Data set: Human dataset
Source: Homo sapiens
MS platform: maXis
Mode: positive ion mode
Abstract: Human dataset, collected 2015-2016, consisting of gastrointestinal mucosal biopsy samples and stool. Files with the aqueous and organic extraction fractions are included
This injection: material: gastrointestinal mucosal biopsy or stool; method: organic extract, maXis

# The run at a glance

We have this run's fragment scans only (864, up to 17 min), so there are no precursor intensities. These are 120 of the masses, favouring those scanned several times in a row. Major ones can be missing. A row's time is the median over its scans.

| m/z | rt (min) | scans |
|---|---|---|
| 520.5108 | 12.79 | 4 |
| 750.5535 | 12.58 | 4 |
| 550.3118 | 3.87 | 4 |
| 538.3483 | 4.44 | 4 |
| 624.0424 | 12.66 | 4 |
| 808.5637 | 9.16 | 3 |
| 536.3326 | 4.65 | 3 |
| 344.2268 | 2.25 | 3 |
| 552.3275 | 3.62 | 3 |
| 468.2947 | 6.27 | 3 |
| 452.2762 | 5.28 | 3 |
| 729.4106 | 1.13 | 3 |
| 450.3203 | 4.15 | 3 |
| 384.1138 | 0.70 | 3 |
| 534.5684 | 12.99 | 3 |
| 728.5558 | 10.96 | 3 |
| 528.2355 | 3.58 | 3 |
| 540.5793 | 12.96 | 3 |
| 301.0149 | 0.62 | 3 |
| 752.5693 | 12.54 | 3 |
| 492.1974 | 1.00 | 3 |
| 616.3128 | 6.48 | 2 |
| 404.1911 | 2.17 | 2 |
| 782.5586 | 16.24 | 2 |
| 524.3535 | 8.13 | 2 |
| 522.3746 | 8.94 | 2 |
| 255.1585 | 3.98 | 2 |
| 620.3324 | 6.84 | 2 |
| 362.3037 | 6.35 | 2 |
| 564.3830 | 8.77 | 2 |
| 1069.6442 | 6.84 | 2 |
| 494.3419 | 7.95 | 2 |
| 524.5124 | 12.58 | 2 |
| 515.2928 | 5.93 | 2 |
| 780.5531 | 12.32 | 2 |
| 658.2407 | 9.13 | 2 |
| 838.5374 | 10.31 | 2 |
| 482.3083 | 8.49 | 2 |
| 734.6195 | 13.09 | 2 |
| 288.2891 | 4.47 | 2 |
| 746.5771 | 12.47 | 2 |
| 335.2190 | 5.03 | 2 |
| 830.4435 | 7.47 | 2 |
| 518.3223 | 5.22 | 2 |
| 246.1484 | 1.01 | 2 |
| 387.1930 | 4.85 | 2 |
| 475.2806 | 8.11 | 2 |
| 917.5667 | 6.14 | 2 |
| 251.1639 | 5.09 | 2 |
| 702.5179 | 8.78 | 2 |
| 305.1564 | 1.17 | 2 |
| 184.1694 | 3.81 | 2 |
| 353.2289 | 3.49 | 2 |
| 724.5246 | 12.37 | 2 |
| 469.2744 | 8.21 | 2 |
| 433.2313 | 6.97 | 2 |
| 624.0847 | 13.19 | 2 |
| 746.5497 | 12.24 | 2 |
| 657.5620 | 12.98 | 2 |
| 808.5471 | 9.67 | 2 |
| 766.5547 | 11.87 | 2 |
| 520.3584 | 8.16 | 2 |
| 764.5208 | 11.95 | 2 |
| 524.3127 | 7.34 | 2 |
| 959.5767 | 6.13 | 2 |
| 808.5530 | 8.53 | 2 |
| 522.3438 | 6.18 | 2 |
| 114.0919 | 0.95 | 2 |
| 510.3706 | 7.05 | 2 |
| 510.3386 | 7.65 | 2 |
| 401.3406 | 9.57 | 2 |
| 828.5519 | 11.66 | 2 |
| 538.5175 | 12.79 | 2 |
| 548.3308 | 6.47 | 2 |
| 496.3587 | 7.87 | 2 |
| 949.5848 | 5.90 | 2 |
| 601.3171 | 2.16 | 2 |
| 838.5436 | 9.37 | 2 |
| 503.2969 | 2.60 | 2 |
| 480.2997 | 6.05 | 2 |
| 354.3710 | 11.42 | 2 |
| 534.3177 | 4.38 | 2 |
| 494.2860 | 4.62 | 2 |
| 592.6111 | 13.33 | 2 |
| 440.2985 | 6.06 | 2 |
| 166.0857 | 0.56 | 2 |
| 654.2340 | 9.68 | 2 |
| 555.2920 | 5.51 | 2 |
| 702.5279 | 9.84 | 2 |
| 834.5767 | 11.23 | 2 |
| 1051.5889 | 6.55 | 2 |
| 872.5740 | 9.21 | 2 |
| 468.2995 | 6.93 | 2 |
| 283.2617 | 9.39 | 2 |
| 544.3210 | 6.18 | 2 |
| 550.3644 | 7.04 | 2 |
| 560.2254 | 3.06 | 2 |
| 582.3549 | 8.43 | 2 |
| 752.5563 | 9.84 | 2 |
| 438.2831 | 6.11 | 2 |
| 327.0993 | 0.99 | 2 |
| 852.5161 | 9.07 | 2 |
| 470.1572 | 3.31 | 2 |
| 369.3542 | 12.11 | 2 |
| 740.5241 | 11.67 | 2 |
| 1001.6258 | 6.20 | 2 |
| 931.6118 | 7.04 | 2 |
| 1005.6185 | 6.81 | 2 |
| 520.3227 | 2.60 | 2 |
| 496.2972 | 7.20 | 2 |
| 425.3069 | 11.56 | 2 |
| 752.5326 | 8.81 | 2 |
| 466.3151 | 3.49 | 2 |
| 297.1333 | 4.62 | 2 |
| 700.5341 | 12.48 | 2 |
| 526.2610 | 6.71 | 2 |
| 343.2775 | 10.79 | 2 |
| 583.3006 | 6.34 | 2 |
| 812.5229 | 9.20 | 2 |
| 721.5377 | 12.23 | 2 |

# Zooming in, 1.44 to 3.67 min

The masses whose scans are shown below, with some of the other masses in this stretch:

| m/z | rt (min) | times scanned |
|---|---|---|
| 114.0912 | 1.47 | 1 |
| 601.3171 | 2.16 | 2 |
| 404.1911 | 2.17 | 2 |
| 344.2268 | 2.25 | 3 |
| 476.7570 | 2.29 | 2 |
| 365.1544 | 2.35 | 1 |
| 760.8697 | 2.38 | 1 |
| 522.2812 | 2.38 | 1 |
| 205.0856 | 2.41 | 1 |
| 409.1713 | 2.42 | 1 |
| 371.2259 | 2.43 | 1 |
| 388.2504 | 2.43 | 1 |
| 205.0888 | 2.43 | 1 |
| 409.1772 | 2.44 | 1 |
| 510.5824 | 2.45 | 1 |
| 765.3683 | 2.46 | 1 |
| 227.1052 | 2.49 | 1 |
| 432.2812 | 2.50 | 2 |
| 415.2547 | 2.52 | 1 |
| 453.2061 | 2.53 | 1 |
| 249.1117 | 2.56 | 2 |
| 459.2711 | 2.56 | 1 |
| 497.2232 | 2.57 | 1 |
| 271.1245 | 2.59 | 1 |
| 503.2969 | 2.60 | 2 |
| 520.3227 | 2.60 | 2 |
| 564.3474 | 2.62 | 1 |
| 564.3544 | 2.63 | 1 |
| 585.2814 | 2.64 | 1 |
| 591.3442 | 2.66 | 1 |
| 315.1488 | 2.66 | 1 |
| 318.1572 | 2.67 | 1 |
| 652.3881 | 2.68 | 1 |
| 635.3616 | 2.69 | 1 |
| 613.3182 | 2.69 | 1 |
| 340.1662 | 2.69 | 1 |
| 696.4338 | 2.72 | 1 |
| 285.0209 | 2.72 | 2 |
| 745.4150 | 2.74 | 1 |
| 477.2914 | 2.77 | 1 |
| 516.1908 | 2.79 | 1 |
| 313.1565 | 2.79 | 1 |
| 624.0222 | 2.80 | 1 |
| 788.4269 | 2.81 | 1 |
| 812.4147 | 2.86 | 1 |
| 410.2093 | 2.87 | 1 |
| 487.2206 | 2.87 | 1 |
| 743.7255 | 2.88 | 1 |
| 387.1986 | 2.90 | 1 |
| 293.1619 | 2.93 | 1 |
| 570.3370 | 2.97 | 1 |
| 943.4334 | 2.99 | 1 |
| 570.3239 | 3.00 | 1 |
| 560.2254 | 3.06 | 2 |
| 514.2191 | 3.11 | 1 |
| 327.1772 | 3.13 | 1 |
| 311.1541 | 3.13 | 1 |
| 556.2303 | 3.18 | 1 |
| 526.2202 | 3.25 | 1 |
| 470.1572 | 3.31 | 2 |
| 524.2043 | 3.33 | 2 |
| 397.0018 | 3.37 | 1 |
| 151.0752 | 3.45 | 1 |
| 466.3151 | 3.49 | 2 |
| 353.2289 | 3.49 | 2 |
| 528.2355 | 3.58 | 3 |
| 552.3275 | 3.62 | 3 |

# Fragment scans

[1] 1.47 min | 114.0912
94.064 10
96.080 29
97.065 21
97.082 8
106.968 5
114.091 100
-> The ion is C6H12NO+. Estimated probability 1.00.
Fragment ions:
- 96.080 C6H10N+
- 97.065 C6H9O+
- 114.091 C6H12NO+ precursor

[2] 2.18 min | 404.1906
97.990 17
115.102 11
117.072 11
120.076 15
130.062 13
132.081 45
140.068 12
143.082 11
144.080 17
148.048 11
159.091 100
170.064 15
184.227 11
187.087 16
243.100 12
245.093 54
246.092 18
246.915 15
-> Tentative composition C19H26N5O5+. A better scan would help confirm this. Estimated probability 0.69.
Fragment ions:
- 120.076 C3H10N3O2+
- 132.081 C9H10N+
- 143.082 C6H11N2O2+
- 144.080 C10H10N+
- 159.091 C10H11N2+
- 187.087 C11H11N2O+
- 243.100 C15H15O3+
- 245.093 C13H13N2O3+
- 246.092 C17H12NO+

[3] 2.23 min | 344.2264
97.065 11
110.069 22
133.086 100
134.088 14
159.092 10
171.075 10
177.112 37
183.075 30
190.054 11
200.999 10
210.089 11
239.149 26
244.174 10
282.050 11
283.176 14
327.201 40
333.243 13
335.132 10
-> Tentatively heptaethylene glycol, OCCOCCOCCOCCOCCOCCOCCO (C14H30O8, [M+NH4]+). A better scan would help confirm this. Estimated probability 0.53.
Fragment ions:
- 97.065 C6H9O+
- 133.086 C6H13O3+
- 177.112 C8H17O4+
- 239.149 C10H23O6+
- 283.176 C12H27O7+
- 327.201 C14H31O8+
Ranked candidates for C14H30O8 [M+NH4]+:
- heptaethylene glycol, OCCOCCOCCOCCOCCOCCOCCO: 53%
- something else: 47%

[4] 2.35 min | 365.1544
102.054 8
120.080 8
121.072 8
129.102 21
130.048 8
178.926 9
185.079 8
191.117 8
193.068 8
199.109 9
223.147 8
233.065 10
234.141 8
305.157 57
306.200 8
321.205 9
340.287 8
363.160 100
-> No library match. Formula: undetermined. Low-mass fragments fit 120.080 C8H10N+, 102.054 C4H8NO2+.

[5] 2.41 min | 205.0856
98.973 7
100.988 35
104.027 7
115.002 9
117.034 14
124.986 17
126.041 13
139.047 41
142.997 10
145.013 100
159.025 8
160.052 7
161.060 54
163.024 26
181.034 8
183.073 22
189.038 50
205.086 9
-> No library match. Formula: undetermined.

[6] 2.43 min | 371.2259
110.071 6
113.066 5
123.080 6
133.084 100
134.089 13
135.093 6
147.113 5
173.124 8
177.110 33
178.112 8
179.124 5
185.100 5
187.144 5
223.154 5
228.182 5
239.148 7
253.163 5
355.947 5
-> The ion is C16H35O9+. Estimated probability 0.92.
Fragment ions:
- 123.080 C8H11O+
- 133.084 C6H13O3+
- 223.154 C10H23O5+
- 239.148 C10H23O6+
- 253.163 C11H25O6+

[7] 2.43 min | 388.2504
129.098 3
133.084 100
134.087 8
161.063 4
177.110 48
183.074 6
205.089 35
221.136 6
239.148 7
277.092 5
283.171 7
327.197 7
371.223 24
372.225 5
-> Tentative composition C16H38NO9+. A better scan would help confirm this. Much of the strong signal is not assigned to this ion.

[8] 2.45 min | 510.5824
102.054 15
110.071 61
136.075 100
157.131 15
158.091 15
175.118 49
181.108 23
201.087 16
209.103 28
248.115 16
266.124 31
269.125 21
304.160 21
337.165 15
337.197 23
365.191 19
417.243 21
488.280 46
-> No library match. Formula: undetermined. Low-mass fragments fit 102.054 C4H8NO2+.

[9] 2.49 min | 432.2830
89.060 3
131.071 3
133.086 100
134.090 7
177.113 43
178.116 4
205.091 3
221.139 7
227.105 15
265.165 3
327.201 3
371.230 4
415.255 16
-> Nonaethylene glycol, OCCOCCOCCOCCOCCOCCOCCOCCOCCO or a close isomer (C18H38O10, [M+NH4]+). Estimated probability 0.95.
Fragment ions:
- 133.086 C6H13O3+
- 177.113 C8H17O4+
- 227.105 C15H15O2+
- 415.255 C18H39O10+
Ranked candidates for C18H38O10 [M+NH4]+:
- Nonaethylene glycol, OCCOCCOCCOCCOCCOCCOCCOCCOCCO: 45%
- something else: 55%

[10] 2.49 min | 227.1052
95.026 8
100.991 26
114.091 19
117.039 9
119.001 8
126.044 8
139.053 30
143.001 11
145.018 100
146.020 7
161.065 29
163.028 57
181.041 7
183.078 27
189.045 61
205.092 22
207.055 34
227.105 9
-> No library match. Formula candidates: C7H19N2O4S+, score 0.08.

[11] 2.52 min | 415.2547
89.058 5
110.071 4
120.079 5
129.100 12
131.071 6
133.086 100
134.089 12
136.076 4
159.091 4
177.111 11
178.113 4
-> Elutes with scan 9, and the two masses fit one molecule, C18H38O10, as [M+NH4]+ there and [M+H]+ here. [M+H]+ of C18H38O10, probably Nonaethylene glycol, OCCOCCOCCOCCOCCOCCOCCOCCOCCO. Estimated probability 0.73.
Fragment ions:
- 89.058 C4H9O2+ (piece *CCOCCO)
- 131.071 C6H11O3+
- 133.086 C6H13O3+ (piece *CCOCCOCCO)
- 177.111 C8H17O4+ (piece *CCOCCOCCOCCO)
Ranked candidates for C18H38O10 [M+H]+:
- Nonaethylene glycol, OCCOCCOCCOCCOCCOCCOCCOCCOCCO: 73%
- something else: 27%

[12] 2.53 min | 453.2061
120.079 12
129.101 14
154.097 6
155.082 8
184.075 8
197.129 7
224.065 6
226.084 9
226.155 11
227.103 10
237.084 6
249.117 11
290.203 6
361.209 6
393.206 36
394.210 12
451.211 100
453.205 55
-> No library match. Formula: undetermined. Mass differences fit C12H20O10 to 129.101.

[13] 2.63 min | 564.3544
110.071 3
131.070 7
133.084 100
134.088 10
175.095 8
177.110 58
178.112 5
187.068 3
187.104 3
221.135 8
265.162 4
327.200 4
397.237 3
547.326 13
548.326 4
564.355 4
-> dodecaethylene glycol, OCCOCCOCCOCCOCCOCCOCCOCCOCCOCCOCCOCCO or a close isomer (C24H50O13, [M+NH4]+). Estimated probability 0.92.
Fragment ions:
- 131.070 C6H11O3+
- 133.084 C6H13O3+
- 175.095 C8H15O4+
- 177.110 C8H17O4+
- 265.162 C12H25O6+
- 548.326 C23H50NO13+
- 564.355 C24H54NO13+ precursor
Ranked candidates for C24H50O13 [M+NH4]+:
- dodecaethylene glycol, OCCOCCOCCOCCOCCOCCOCCOCCOCCOCCOCCOCCO: 44%
- something else: 56%

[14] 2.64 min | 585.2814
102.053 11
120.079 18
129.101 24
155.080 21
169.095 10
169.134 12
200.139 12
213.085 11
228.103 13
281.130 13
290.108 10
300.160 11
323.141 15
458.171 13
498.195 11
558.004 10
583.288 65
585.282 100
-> Elutes with scan 13, and together they fit one molecule, C24H50O13, as [M+NH4]+ there and [M+K]+ here. Without that clue: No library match. Formula: undetermined.

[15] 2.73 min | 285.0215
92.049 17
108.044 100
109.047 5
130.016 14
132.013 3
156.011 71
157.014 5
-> Sulfachloropyridazine, Nc1ccc(S(=O)(=O)Nc2ccc(Cl)nn2)cc1 or a close isomer (C10H9ClN4O2S, [M+H]+). Estimated probability 0.94.
Fragment ions:
- 92.049 C6H6N+
- 108.044 C6H6NO+
- 130.016 C4H5ClN3+
- 156.011 C6H6NO2S+
Ranked candidates for C10H9ClN4O2S [M+H]+:
- Sulfachloropyridazine, Nc1ccc(S(=O)(=O)Nc2ccc(Cl)nn2)cc1: 45%
- Sulfaclozine, Nc1ccc(S(=O)(=O)Nc2cncc(Cl)n2)cc1: 4%
- something else: 51%

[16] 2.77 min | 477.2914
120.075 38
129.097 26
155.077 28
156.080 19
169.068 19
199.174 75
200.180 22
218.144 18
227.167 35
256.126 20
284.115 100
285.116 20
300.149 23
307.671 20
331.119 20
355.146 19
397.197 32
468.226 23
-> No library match. Formula: undetermined. Low-mass fragments fit 156.080 C11H10N+.

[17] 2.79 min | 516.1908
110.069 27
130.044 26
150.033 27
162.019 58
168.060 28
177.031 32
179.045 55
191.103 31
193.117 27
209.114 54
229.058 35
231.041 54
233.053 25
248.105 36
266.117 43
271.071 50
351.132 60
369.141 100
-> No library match. Formula: undetermined.

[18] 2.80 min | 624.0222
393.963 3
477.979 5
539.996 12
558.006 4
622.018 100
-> Reads as inorganic or metal-containing ion. A better scan would help confirm this. Estimated probability 0.71.

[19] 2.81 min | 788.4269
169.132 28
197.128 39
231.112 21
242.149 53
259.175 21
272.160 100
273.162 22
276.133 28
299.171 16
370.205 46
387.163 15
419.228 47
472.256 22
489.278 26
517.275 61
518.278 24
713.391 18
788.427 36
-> Tentative composition C37H58N9O10+. Estimated probability 0.53.
Fragment ions:
- 169.132 C9H17N2O+
- 197.128 C10H17N2O2+
- 231.112 C13H15N2O2+
- 242.149 C11H20N3O3+
- 259.175 C11H23N4O3+
- 713.391 C35H53N8O8+
- 788.427 C37H58N9O10+ precursor

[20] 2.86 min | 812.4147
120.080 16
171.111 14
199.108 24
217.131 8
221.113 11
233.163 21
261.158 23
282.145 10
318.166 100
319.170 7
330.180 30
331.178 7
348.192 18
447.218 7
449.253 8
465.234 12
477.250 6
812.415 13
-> Tentative composition C40H58N7O11+. Estimated probability 0.69.
Fragment ions:
- 120.080 C8H10N+
- 171.111 C8H15N2O2+
- 199.108 C9H15N2O3+
- 233.163 C14H21N2O+
- 261.158 C15H21N2O2+
- 330.180 C18H24N3O3+
- 812.415 C40H58N7O11+ precursor
Ranked candidates for C40H57N7O11 [M+H]+:
- CC(C)CC(NC(=O)C(N)Cc1ccccc1)C(=O)NC(CO)C(=O)NC(Cc1ccccc1)C(=O)N1CCCC1C(=O)NC(C(=O)NC(C(=O)O)C(C)O)C(C)O (in silico): 13%
- something else: 87%

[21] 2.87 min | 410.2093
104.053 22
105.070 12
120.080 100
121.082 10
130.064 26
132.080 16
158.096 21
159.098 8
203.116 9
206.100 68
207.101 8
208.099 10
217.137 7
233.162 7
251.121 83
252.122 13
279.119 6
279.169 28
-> [M+H]+ of C20H31N3O4S; a weak lead is Met-Phe-Leu, CSCCC(N)C(=O)NC(Cc1ccccc1)C(=O)NC(CC(C)C)C(=O)O or something close to it. Estimated probability 0.52. Likely class: Polypeptides.
Fragment ions:
- 104.053 C4H10NS+
- 105.070 C8H9+
- 120.080 C8H10N+
- 130.064 C9H8N+
- 132.080 C9H10N+
- 158.096 C11H12N+
- 203.116 C12H15N2O+
- 206.100 C12H16NS+
- 208.099 C8H18NO3S+
- 217.137 C10H21N2OS+
- 251.121 C13H19N2OS+
- 279.119 C19H19S+
- 279.169 C15H23N2O3+
Ranked candidates for C20H31N3O4S [M+H]+:
- Met-Phe-Leu, CSCCC(N)C(=O)NC(Cc1ccccc1)C(=O)NC(CC(C)C)C(=O)O: 43%
- Met-Phe-Ile, CCC(C)C(NC(=O)C(Cc1ccccc1)NC(=O)C(N)CCSC)C(=O)O: 6%
- something else: 51%

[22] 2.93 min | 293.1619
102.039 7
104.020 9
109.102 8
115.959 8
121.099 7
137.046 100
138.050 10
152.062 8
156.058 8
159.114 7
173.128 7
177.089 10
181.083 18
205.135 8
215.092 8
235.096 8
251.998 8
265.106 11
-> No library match. Formula: undetermined. Low-mass fragments fit 109.102 C8H13+.

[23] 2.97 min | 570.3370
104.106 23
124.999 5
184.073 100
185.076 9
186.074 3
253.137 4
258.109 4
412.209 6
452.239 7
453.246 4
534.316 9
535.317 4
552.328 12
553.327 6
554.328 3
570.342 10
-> A weak lead: LPC 18:1;O3, C26H52NO10P, [M+H]+. Estimated probability 0.87.
Fragment ions:
- 104.106 C5H14NO+
- 124.999 C2H6O4P+
- 412.209 C17H35NO8P+
- 452.239 C20H39NO8P+
- 534.316 C26H49NO8P+
- 552.328 C26H51NO9P+
- 570.342 C26H53NO10P+ precursor

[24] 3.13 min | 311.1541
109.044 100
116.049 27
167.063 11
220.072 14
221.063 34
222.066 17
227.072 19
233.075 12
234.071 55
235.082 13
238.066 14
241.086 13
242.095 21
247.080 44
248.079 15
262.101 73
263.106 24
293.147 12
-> Tentatively N-desmethyl-citalopram, CNCCCC1(c2ccc(F)cc2)OCc2cc(C#N)ccc21 (C19H19FN2O, [M+H]+). Estimated probability 0.53. Likely class: Benzene and substituted derivatives.
Fragment ions:
- 109.044 C7H6F+
- 233.075 C17H10F+
- 234.071 C16H9FN+
- 238.066 C15H9FNO+
- 242.095 C15H13FNO+
- 262.101 C18H13FN+
Ranked candidates for C19H19FN2O [M+H]+:
- N-desmethyl-citalopram, CNCCCC1(c2ccc(F)cc2)OCc2cc(C#N)ccc21: 53%
- [C-]#[N+]c1ccc2c(c1)COC2(CCCNC)c1ccc(F)cc1: 9%
- CNCCCC1OC(c2ccc(F)cc2)c2ccc(C#N)cc21: 4%
- something else: 34%

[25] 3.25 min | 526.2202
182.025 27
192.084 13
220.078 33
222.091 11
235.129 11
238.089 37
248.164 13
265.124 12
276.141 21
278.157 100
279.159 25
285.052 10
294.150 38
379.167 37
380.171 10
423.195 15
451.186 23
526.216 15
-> Tentative composition C24H36N3O8S+. Estimated probability 0.65.
Fragment ions:
- 182.025 C8H8NO2S+
- 192.084 C11H14NS+
- 220.078 C12H14NOS+
- 235.129 C9H19N2O5+
- 248.164 C15H22NO2+
- 265.124 C15H21O2S+
- 294.150 C16H24NO2S+
- 379.167 C19H27N2O4S+
- 423.195 C21H31N2O5S+
- 451.186 C22H31N2O6S+
- 526.216 C24H36N3O8S+ precursor

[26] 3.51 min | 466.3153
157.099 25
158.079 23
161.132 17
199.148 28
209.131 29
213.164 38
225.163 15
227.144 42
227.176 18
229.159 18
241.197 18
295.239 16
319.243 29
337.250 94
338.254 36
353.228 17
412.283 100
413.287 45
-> Tentative: glycocholic acid (C26H43NO6, [M+H]+), N(CC(=O)O)C(=O)CCC(C)C1CCC2C3C(O)CC4CC(O)CCC4(C)C3CC(O)C12C, or a close isomer.
Fragment ions:
- 161.132 C12H17+
- 199.148 C15H19+
- 209.131 C16H17+
- 213.164 C16H21+
- 225.163 C17H21+
- 229.159 C16H21O+
- 319.243 C24H31+
- 337.250 C24H33O+
- 412.283 C26H38NO3+

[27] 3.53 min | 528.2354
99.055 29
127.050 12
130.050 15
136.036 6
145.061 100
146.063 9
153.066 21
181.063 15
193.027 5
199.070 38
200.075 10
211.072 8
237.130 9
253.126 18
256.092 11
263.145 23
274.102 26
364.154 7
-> C24H38N3O8S+; most likely C24H37N3O8S as [M+H]+. No structure assigned. Estimated probability 0.93. Likely class: Carboxylic acids and derivatives.
Fragment ions:
- 99.055 C4H7N2O+
- 127.050 C5H7N2O2+
- 130.050 C5H8NO3+
- 145.061 C5H9N2O3+
- 153.066 C7H9N2O2+
- 199.070 C8H11N2O4+
- 211.072 C9H11N2O4+
- 237.130 C14H21OS+
- 256.092 C10H14N3O5+
- 263.145 C16H23OS+
Ranked candidates for C24H37N3O8S [M+H]+:
- CC(C)(C)c1cc(S(=O)CC(NC(=O)CCC(N)C(=O)O)C(=O)NCC(=O)O)cc(C(C)(C)C)c1O (in silico): 21%
- something else: 79%

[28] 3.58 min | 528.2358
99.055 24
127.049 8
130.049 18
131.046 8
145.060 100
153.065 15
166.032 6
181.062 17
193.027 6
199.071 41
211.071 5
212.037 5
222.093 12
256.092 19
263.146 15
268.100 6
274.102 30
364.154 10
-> C24H38N3O8S+; most likely C24H37N3O8S as [M+H]+. No structure assigned. Estimated probability 0.94. Likely class: Carboxylic acids and derivatives.
Fragment ions:
- 99.055 C4H7N2O+
- 127.049 C5H7N2O2+
- 130.049 C5H8NO3+
- 131.046 C4H7N2O3+
- 145.060 C5H9N2O3+
- 153.065 C7H9N2O2+
- 166.032 C8H8NOS+
- 199.071 C8H11N2O4+
- 211.071 C9H11N2O4+
- 212.037 C9H10NO3S+
- 222.093 C12H16NOS+
- 256.092 C10H14N3O5+
- 263.146 C16H23OS+
- 274.102 C10H16N3O6+
Ranked candidates for C24H37N3O8S [M+H]+:
- CC(C)(C)c1cc(S(=O)CC(NC(=O)CCC(N)C(=O)O)C(=O)NCC(=O)O)cc(C(C)(C)C)c1O (in silico): 21%
- something else: 79%

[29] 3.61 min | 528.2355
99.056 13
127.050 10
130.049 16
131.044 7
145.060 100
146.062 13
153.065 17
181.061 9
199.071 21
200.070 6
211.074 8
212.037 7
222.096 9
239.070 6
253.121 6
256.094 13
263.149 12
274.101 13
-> C24H38N3O8S+; most likely C24H37N3O8S as [M+H]+. No structure assigned. Estimated probability 0.91. Likely class: Carboxylic acids and derivatives.
Fragment ions:
- 99.056 C4H7N2O+
- 127.050 C5H7N2O2+
- 130.049 C5H8NO3+
- 131.044 C4H7N2O3+
- 145.060 C5H9N2O3+
- 153.065 C7H9N2O2+
- 181.061 C8H9N2O3+
- 199.071 C8H11N2O4+
- 212.037 C9H10NO3S+
- 263.149 C12H23O6+
Ranked candidates for C24H37N3O8S [M+H]+:
- CC(C)(C)c1cc(S(=O)CC(NC(=O)CCC(N)C(=O)O)C(=O)NCC(=O)O)cc(C(C)(C)C)c1O (in silico): 21%
- something else: 79%

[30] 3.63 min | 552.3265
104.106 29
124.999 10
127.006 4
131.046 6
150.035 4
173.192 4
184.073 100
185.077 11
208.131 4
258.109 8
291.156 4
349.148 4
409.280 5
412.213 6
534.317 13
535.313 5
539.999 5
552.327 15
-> The ion is C26H51NO9P+. Estimated probability 0.97.
Fragment ions:
- 104.106 C5H14NO+
- 124.999 C2H6O4P+
- 258.109 C8H21NO6P+
- 534.317 C26H49NO8P+
- 552.327 C26H51NO9P+ precursor

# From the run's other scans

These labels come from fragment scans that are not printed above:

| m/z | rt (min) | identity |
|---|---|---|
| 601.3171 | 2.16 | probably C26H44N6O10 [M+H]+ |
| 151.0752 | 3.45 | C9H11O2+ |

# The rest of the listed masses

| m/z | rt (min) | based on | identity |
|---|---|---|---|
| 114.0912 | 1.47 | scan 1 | C6H12NO+ |
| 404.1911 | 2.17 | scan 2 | tentatively C19H26N5O5+ |
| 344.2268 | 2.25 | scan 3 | tentatively heptaethylene glycol, C14H30O8 [M+NH4]+, usually a lab contaminant |
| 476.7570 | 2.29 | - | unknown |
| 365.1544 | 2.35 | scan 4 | unknown |
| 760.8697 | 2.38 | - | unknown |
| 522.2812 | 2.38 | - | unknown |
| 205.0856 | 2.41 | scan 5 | unknown |
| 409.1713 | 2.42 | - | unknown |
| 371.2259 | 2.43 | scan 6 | C16H35O9+ |
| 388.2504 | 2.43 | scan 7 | tentatively C16H38NO9+ (the spectrum may be mixed) |
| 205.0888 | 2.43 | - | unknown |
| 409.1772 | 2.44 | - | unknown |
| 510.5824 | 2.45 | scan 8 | unknown |
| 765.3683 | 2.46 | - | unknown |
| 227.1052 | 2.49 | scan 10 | unknown |
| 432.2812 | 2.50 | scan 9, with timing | probably [M+NH4]+ of the molecule that gives 415.2547 (likely Nonaethylene glycol), usually a lab contaminant |
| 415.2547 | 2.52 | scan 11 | likely Nonaethylene glycol, C18H38O10 [M+H]+, usually a lab contaminant |
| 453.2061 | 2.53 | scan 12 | unknown |
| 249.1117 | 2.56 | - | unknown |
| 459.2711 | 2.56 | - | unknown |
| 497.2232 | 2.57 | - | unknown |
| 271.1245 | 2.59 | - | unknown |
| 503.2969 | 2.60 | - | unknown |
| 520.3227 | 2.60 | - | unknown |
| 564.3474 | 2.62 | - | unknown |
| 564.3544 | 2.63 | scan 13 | dodecaethylene glycol or an isomer, C24H50O13 [M+NH4]+, usually a lab contaminant |
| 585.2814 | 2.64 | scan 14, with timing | probably [M+K]+ of the molecule that gives 564.3544 (dodecaethylene glycol or an isomer), usually a lab contaminant |
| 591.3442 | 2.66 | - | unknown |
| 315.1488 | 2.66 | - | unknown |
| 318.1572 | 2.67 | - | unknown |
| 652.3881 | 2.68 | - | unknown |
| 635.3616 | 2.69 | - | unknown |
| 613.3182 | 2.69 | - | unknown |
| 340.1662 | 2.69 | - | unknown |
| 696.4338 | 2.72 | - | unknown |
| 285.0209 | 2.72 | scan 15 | Sulfachloropyridazine or an isomer, C10H9ClN4O2S [M+H]+, often an added standard |
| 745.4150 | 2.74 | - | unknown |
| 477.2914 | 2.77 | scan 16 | unknown |
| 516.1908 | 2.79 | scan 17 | unknown |
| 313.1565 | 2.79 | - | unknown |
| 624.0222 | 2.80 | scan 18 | probably an inorganic or metal-containing ion |
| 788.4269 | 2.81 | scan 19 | tentatively C37H58N9O10+ |
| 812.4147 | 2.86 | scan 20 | tentatively C40H58N7O11+ |
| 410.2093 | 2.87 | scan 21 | tentatively Met-Phe-Leu or an isomer, C20H31N3O4S [M+H]+ |
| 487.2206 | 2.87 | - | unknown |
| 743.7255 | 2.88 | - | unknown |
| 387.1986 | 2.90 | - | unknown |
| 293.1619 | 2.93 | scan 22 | unknown |
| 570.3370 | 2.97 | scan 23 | tentatively LPC 18:1;O3, C26H52NO10P [M+H]+ |
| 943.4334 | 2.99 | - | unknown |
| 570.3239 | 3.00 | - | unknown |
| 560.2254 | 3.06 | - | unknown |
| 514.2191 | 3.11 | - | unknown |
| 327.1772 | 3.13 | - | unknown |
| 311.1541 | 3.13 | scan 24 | tentatively N-desmethyl-citalopram, C19H19FN2O [M+H]+ |
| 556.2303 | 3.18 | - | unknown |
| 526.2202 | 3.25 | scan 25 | tentatively C24H36N3O8S+ |
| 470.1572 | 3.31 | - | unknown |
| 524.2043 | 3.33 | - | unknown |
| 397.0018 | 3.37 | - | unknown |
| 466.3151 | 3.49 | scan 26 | tentatively glycocholic acid or an isomer, C26H43NO6 [M+H]+ |
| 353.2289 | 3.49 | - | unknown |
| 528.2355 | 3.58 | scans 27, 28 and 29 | probably C24H37N3O8S [M+H]+ |
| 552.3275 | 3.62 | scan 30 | C26H51NO9P+ |

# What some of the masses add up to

- At 2.52 min, 2 masses probably come from one molecule, likely Nonaethylene glycol (C18H38O10), usually a lab contaminant: 415.2547 [M+H]+ and 432.2812 [M+NH4]+.
- At 2.63 min, 2 masses probably come from one molecule, dodecaethylene glycol or an isomer (C24H50O13), usually a lab contaminant: 564.3544 [M+NH4]+ and 585.2814 [M+K]+.